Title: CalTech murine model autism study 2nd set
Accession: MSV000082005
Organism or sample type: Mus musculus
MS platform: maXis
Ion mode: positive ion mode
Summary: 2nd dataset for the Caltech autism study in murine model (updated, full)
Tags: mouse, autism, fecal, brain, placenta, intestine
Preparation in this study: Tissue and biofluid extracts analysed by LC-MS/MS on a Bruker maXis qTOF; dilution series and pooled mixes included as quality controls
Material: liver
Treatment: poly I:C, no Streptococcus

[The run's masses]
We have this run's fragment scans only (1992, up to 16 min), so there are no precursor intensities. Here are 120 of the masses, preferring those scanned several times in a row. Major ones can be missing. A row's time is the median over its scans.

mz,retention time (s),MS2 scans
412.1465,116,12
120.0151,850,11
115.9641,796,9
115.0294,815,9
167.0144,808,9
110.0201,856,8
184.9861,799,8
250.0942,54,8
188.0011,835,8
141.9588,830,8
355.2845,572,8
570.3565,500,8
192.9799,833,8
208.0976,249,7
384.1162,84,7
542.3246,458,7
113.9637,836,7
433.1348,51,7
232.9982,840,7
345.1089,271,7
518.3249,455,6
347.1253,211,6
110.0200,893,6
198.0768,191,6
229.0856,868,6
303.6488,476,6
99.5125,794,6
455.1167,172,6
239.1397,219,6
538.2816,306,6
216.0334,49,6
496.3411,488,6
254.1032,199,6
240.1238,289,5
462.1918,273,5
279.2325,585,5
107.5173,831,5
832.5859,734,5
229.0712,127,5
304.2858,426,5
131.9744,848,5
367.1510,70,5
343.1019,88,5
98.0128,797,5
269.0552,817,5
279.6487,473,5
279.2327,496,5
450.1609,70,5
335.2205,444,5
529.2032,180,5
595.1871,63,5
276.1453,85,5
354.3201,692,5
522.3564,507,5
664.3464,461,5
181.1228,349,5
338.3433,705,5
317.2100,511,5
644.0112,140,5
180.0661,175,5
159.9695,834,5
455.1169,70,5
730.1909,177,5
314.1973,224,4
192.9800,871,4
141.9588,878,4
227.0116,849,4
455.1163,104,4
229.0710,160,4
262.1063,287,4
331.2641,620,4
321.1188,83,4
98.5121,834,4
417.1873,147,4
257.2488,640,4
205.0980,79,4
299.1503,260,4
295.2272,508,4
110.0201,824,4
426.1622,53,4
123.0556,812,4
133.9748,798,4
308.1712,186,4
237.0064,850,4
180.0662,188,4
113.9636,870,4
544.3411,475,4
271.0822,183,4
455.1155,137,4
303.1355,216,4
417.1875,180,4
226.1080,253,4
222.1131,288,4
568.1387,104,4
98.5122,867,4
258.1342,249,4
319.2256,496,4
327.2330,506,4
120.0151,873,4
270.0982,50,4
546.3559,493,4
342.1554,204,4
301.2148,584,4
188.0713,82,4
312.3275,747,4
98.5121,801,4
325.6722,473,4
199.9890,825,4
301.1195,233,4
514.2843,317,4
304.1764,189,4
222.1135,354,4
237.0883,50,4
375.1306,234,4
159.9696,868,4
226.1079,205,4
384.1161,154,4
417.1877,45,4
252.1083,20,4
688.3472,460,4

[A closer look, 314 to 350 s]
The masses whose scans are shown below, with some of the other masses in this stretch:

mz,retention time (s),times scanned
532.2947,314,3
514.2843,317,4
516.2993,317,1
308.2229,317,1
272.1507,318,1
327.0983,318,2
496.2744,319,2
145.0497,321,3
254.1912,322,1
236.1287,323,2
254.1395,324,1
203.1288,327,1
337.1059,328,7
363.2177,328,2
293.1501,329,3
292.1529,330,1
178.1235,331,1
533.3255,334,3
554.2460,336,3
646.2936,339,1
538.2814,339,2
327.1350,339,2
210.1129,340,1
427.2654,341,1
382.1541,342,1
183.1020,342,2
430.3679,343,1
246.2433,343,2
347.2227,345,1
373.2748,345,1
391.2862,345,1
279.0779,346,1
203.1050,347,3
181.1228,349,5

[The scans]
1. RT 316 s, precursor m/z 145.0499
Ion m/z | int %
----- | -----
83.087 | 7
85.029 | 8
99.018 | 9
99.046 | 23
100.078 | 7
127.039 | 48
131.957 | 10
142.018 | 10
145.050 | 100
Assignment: Mass differences fit H2O to 127.039, C2H4O2 to 85.029. Ion formula C6H9O4+; adduct and structure open. This scan alone may not settle the call.

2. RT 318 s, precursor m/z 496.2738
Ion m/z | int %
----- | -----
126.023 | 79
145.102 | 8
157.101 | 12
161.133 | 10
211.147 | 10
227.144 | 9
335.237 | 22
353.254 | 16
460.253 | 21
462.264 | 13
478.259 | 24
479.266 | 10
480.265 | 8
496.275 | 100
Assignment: Mass differences fit 2 H2O to 460.253. Likely formula C26H41NO6S ([M+H]+, ion C26H42NO6S+). Estimated probability 0.88. Likely class: Steroids and steroid derivatives.
Ranked candidates for C26H41NO6S [M+H]+: CC(CCC(=O)NCCS(=O)(=O)O)C1CCC2C3CCC4CC(=O)CCC4(C)C3=CC(O)C12C (in silico): 0.10 | CC(CCC(=O)NCCS(=O)(=O)O)C1CCC2C3C(=O)C=C4CC(O)CCC4(C)C3CCC12C (in silico): 0.04 | CC(CCC(=O)NCCS(=O)(=O)O)C1CCC2C3=C(C(=O)CC21C)C1(C)CCC(O)CC1CC3 (in silico): 0.04 | something else: 0.82

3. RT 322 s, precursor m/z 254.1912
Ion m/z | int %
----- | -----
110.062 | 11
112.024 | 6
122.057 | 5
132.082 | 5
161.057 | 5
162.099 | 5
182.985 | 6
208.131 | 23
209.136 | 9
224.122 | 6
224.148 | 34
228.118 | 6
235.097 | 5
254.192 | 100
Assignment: Best ion formula, uncertain: C18H24N+. This scan alone may not settle the call.

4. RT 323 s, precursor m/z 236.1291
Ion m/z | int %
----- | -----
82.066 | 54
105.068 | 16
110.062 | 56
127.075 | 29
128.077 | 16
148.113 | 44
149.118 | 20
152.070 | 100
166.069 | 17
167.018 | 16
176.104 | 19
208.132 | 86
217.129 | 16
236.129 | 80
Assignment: Best ion formula, uncertain: C13H18NO3+.

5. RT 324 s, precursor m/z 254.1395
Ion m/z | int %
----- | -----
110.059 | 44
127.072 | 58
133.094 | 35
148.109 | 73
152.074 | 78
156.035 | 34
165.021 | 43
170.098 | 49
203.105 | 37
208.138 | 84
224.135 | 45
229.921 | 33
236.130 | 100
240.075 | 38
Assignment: Best ion formula, uncertain: C13H20NO4+.

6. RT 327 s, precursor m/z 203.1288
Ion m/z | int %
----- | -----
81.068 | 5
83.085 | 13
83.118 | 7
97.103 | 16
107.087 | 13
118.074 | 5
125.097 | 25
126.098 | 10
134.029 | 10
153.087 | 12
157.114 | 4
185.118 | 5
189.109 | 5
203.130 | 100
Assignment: Mass differences fit H2O to 185.118. Fragments with one fitting formula: 83.085 C6H11+.

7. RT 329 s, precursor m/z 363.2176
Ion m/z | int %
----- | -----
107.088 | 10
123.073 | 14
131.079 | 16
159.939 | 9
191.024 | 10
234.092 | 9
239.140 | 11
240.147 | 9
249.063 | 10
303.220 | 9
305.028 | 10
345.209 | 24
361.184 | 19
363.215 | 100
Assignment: Best ion formula, uncertain: C21H31O5+.

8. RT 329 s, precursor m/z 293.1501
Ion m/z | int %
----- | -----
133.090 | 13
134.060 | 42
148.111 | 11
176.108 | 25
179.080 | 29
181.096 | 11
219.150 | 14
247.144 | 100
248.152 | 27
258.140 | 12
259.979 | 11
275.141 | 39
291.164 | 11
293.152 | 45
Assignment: Mass differences fit CH2O2 to 247.144, C2H2O3 to 219.150. Likely formula C15H20N2O4 ([M+H]+, ion C15H21N2O4+). Estimated probability 0.90.

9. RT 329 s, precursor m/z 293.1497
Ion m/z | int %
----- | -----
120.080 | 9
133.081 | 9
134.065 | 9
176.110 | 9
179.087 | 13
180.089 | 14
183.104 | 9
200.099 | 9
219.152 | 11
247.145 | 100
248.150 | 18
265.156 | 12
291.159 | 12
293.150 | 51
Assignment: Mass differences fit CO to 265.156, CH2O2 to 247.145. Likely formula C15H20N2O4 ([M+H]+, ion C15H21N2O4+). Estimated probability 0.82.

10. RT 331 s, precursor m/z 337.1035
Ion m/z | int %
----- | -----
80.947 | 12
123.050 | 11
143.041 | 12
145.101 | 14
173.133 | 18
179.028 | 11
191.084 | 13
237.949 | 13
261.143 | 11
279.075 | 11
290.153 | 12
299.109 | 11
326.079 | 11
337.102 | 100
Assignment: Fragments with one fitting formula: 145.101 C11H13+.

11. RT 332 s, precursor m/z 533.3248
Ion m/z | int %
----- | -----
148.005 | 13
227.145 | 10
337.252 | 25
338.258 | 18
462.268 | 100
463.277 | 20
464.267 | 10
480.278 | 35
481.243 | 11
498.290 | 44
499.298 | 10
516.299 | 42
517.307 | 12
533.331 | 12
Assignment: C26H45NO7S, [M+NH4]+: Taurocholic acid or an isomer (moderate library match). CC(CCC(=O)NCCS(=O)(=O)O)C1CCC2C3C(O)CC4CC(O)CCC4(C)C3CC(O)C12C. Belongs to Lipids and lipid-like molecules / Steroids and steroid derivatives.

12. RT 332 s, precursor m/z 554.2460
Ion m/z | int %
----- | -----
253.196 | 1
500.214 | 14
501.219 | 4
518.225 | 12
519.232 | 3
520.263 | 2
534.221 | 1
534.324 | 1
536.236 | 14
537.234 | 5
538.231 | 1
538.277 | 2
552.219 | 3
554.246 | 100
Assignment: Mass differences fit H2O to 536.236, 2 H2O to 518.225, 3 H2O to 500.214.

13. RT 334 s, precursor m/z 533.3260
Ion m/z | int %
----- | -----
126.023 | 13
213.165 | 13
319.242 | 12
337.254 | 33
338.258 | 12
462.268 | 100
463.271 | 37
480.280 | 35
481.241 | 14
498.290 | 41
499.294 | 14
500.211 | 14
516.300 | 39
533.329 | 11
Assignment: Formula C26H45NO7S, ion [M+NH4]+. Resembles Taurocholic acid (CC(CCC(=O)NCCS(=O)(=O)O)C1CCC2C3C(O)CC4CC(O)CCC4(C)C3CC(O)C12C) but not peak for peak; possibly an isomer.

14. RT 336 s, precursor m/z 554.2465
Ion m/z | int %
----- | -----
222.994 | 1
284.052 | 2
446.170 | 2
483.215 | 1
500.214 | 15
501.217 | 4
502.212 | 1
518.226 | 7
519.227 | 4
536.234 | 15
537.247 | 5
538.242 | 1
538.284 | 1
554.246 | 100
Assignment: Mass differences fit H2O to 536.234, 2 H2O to 518.226, 3 H2O to 500.214.

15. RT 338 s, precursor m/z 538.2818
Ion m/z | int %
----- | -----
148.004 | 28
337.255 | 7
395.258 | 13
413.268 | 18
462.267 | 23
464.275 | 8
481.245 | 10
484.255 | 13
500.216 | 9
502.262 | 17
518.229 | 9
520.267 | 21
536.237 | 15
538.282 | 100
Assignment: Elutes with scan 11, and the two masses fit one molecule, C26H45NO7S, as [M+NH4]+ there and [M+Na]+ here. Mass differences fit 2 H2O to 502.262. [M+Na]+ of C26H45NO7S; a weak lead is Taurocholic acid, CC(CCC(=O)NCCS(=O)(=O)O)C1CCC2C3C(O)CC4CC(O)CCC4(C)C3CC(O)C12C or something close to it.

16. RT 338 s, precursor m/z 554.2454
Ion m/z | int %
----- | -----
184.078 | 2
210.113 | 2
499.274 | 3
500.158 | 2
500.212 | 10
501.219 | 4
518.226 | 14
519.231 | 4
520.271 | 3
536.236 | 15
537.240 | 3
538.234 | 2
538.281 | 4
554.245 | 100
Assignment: Mass differences fit H2O to 536.236, 2 H2O to 518.226, 3 H2O to 500.212.

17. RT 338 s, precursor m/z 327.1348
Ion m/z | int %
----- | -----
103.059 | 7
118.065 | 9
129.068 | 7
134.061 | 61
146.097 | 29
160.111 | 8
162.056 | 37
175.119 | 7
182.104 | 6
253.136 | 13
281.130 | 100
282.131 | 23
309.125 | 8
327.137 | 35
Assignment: Likely formula C18H18N2O4 ([M+H]+, ion C18H19N2O4+). Estimated probability 0.93. Likely class: Carboxylic acids and derivatives.

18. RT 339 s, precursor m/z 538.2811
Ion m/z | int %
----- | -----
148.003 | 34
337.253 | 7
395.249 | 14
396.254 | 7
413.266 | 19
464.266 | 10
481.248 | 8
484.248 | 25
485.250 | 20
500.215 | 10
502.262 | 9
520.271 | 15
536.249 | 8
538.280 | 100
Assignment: Elutes with scan 11, and the two masses fit one molecule, C26H45NO7S, as [M+NH4]+ there and [M+Na]+ here. [M+Na]+ of C26H45NO7S: Taurocholic acid, CC(CCC(=O)NCCS(=O)(=O)O)C1CCC2C3C(O)CC4CC(O)CCC4(C)C3CC(O)C12C, or an isomer much like it. Estimated probability 0.93. Likely class: Steroids and steroid derivatives.
Ranked candidates for C26H45NO7S [M+Na]+: Taurocholic acid, CC(CCC(=O)NCCS(=O)(=O)O)C1CCC2C3C(O)CC4CC(O)CCC4(C)C3CC(O)C12C: 0.17 | CC(CCC(=O)NCCS(=O)(=O)O)C1CCC2C3C(O)CC4CC(O)CCC4(C)C3(O)CCC12C: 0.08 | CC(CC(=O)NCCS(=O)(=O)O)CC1CCC2C3C(O)CC4CC(O)CCC4(C)C3CC(O)C12C: 0.07 | CC(CCC(=O)NCCS(=O)(=O)O)C1CCC2C3CC(O)C4CC(O)CCC4(C)C3CC(O)C12C: 0.07 | something else: 0.61

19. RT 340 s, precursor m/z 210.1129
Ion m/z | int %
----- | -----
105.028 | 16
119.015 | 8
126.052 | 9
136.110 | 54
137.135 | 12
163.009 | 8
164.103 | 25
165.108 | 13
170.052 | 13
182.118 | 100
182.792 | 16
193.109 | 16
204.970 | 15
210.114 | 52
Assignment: Mass differences fit CO to 182.118. Best ion formula, uncertain: C11H16NO3+. This spectrum alone may not be enough to confirm it.

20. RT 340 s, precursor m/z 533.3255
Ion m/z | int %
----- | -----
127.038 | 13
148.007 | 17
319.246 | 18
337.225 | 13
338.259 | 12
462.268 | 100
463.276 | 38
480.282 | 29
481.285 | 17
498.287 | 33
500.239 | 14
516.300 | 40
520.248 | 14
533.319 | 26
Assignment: Elutes with scan 18, and together they fit one molecule, C26H45NO7S, as [M+Na]+ there and [M+NH4]+ here. Mass differences fit NH3 to 516.300, H2O + NH3 to 498.287. [M+NH4]+ of C26H45NO7S; a weak lead is Taurocholic acid, CC(CCC(=O)NCCS(=O)(=O)O)C1CCC2C3C(O)CC4CC(O)CCC4(C)C3CC(O)C12C or something close to it. Estimated probability 0.62. Likely class: Steroids and steroid derivatives.

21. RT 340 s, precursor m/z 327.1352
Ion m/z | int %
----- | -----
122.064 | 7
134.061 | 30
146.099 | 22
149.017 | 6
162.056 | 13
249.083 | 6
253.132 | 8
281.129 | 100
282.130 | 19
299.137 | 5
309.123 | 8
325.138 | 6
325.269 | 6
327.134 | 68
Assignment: Likely formula C18H18N2O4 ([M+H]+, ion C18H19N2O4+). Estimated probability 0.92.

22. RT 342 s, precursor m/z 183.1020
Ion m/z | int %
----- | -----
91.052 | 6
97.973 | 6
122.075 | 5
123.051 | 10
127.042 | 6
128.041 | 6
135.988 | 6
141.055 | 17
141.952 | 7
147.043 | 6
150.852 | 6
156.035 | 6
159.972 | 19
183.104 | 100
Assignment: Mass differences fit C3H6 to 141.055.

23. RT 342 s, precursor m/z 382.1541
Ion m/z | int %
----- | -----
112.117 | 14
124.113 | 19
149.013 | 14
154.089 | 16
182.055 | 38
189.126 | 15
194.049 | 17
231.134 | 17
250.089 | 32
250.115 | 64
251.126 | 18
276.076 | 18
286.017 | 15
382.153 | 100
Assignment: Likely CSc1nc(NCC=C(C)C)c2ncn(C3OC(CO)C(O)C3O)c2n1 (C16H23N5O4S, [M+H]+).

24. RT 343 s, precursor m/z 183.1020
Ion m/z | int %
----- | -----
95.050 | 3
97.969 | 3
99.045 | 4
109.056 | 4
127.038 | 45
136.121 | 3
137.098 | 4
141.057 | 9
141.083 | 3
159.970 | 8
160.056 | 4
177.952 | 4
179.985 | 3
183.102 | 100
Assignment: Likely formula C10H14O3 ([M+H]+, ion C10H15O3+).

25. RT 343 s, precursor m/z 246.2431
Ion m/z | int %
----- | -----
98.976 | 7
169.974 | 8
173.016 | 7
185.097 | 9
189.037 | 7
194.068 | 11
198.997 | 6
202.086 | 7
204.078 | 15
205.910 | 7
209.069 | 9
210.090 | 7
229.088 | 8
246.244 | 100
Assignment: Best ion formula, uncertain: C14H32NO2+. This scan alone may not settle the call.

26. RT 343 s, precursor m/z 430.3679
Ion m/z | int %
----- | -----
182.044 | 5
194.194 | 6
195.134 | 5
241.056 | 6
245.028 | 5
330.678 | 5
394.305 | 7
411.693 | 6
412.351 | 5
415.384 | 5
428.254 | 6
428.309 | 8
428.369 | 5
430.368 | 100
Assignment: Best ion formula, uncertain: C28H48NO2+. This scan alone may not settle the call.

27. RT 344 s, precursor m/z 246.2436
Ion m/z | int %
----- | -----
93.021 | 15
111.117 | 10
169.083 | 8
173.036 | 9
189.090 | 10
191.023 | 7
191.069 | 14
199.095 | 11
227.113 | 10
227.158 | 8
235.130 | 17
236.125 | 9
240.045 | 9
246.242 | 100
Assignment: Best ion formula, uncertain: C14H32NO2+. This scan alone may not settle the call.

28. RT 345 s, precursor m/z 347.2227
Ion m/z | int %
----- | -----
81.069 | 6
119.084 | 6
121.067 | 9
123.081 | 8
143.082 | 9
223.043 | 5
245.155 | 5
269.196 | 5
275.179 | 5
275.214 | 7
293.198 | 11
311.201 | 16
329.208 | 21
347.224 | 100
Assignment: Mass differences fit 2 H2O to 311.201. Ion formula C21H31O4+; adduct and structure open.

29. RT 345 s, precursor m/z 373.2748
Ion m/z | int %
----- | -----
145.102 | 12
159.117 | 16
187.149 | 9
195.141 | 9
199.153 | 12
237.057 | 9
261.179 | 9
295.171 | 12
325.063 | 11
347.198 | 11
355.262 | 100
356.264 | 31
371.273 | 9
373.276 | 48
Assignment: Ion formula C24H37O3+; adduct and structure open. Estimated probability 0.96.

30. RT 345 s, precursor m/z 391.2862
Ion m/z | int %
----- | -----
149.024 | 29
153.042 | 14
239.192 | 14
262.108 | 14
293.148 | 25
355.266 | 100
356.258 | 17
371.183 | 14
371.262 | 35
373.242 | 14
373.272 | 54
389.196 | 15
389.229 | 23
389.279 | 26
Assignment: Mass differences fit 2 H2O to 355.266. Ion formula C24H39O4+; adduct and structure open. Much of the strong signal is not assigned to this ion.

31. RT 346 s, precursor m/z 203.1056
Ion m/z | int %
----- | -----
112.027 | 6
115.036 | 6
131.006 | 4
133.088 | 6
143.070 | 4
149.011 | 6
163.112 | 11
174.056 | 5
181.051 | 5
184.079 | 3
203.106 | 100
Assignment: Ion formula C11H16NaO2+; adduct and structure open. This ion alone may not settle the call.

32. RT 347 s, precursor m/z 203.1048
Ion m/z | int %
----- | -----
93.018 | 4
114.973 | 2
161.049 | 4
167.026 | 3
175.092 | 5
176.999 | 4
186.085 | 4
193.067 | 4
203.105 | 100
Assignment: Ion formula C11H16NaO2+; adduct and structure open. This ion alone may not settle the call.

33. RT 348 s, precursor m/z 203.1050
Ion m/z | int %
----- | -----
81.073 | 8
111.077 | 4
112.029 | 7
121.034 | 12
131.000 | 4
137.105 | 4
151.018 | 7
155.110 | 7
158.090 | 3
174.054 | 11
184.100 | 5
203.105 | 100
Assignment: Ion formula C11H16NaO2+; adduct and structure open. This ion alone may not settle the call.

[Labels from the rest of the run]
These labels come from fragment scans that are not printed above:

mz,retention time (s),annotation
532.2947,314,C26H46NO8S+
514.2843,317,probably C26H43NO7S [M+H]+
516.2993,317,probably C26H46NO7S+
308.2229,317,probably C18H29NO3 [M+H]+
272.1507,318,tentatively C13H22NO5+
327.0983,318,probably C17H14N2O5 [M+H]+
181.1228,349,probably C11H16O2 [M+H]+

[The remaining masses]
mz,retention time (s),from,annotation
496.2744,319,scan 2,probably C26H41NO6S [M+H]+
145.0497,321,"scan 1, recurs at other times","probably C6H9O4+ (perhaps background, or a peak's tail)"
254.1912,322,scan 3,tentatively C18H24N+
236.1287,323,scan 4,tentatively C13H18NO3+
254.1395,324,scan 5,tentatively C13H20NO4+
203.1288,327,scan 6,not assigned
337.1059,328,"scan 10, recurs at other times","not assigned (perhaps background, or a peak's tail)"
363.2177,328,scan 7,tentatively C21H31O5+
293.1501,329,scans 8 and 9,probably C15H20N2O4 [M+H]+
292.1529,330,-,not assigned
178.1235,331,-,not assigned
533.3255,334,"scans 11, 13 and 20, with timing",probably [M+NH4]+ of the molecule that gives 538.2814 (Taurocholic acid or an isomer)
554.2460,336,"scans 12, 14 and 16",not assigned
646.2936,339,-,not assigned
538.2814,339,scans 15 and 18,"Taurocholic acid or an isomer, C26H45NO7S [M+Na]+"
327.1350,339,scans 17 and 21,probably C18H18N2O4 [M+H]+
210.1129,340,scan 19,tentatively C11H16NO3+
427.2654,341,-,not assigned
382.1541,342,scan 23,"likely CSc1nc(NCC=C(C)C)c2ncn(C3OC(CO)C(O)C3O)c2n1, C16H23N5O4S [M+H]+"
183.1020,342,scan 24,probably C10H14O3 [M+H]+
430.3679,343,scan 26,tentatively C28H48NO2+
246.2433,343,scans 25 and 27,tentatively C14H32NO2+
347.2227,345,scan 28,probably C21H31O4+
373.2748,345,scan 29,C24H37O3+
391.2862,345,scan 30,probably C24H39O4+ (the spectrum may be mixed)
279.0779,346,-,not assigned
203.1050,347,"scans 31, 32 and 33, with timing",probably [M+Na]+ of the molecule that gives 181.1228 (C11H16O2)

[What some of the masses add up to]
- At 339 s, 2 masses probably come from one molecule, Taurocholic acid or an isomer (C26H45NO7S): 538.2814 [M+Na]+ and 533.3255 [M+NH4]+.
- At 349 s, 2 masses probably come from one molecule, C11H16O2: 181.1228 [M+H]+ and 203.1050 [M+Na]+.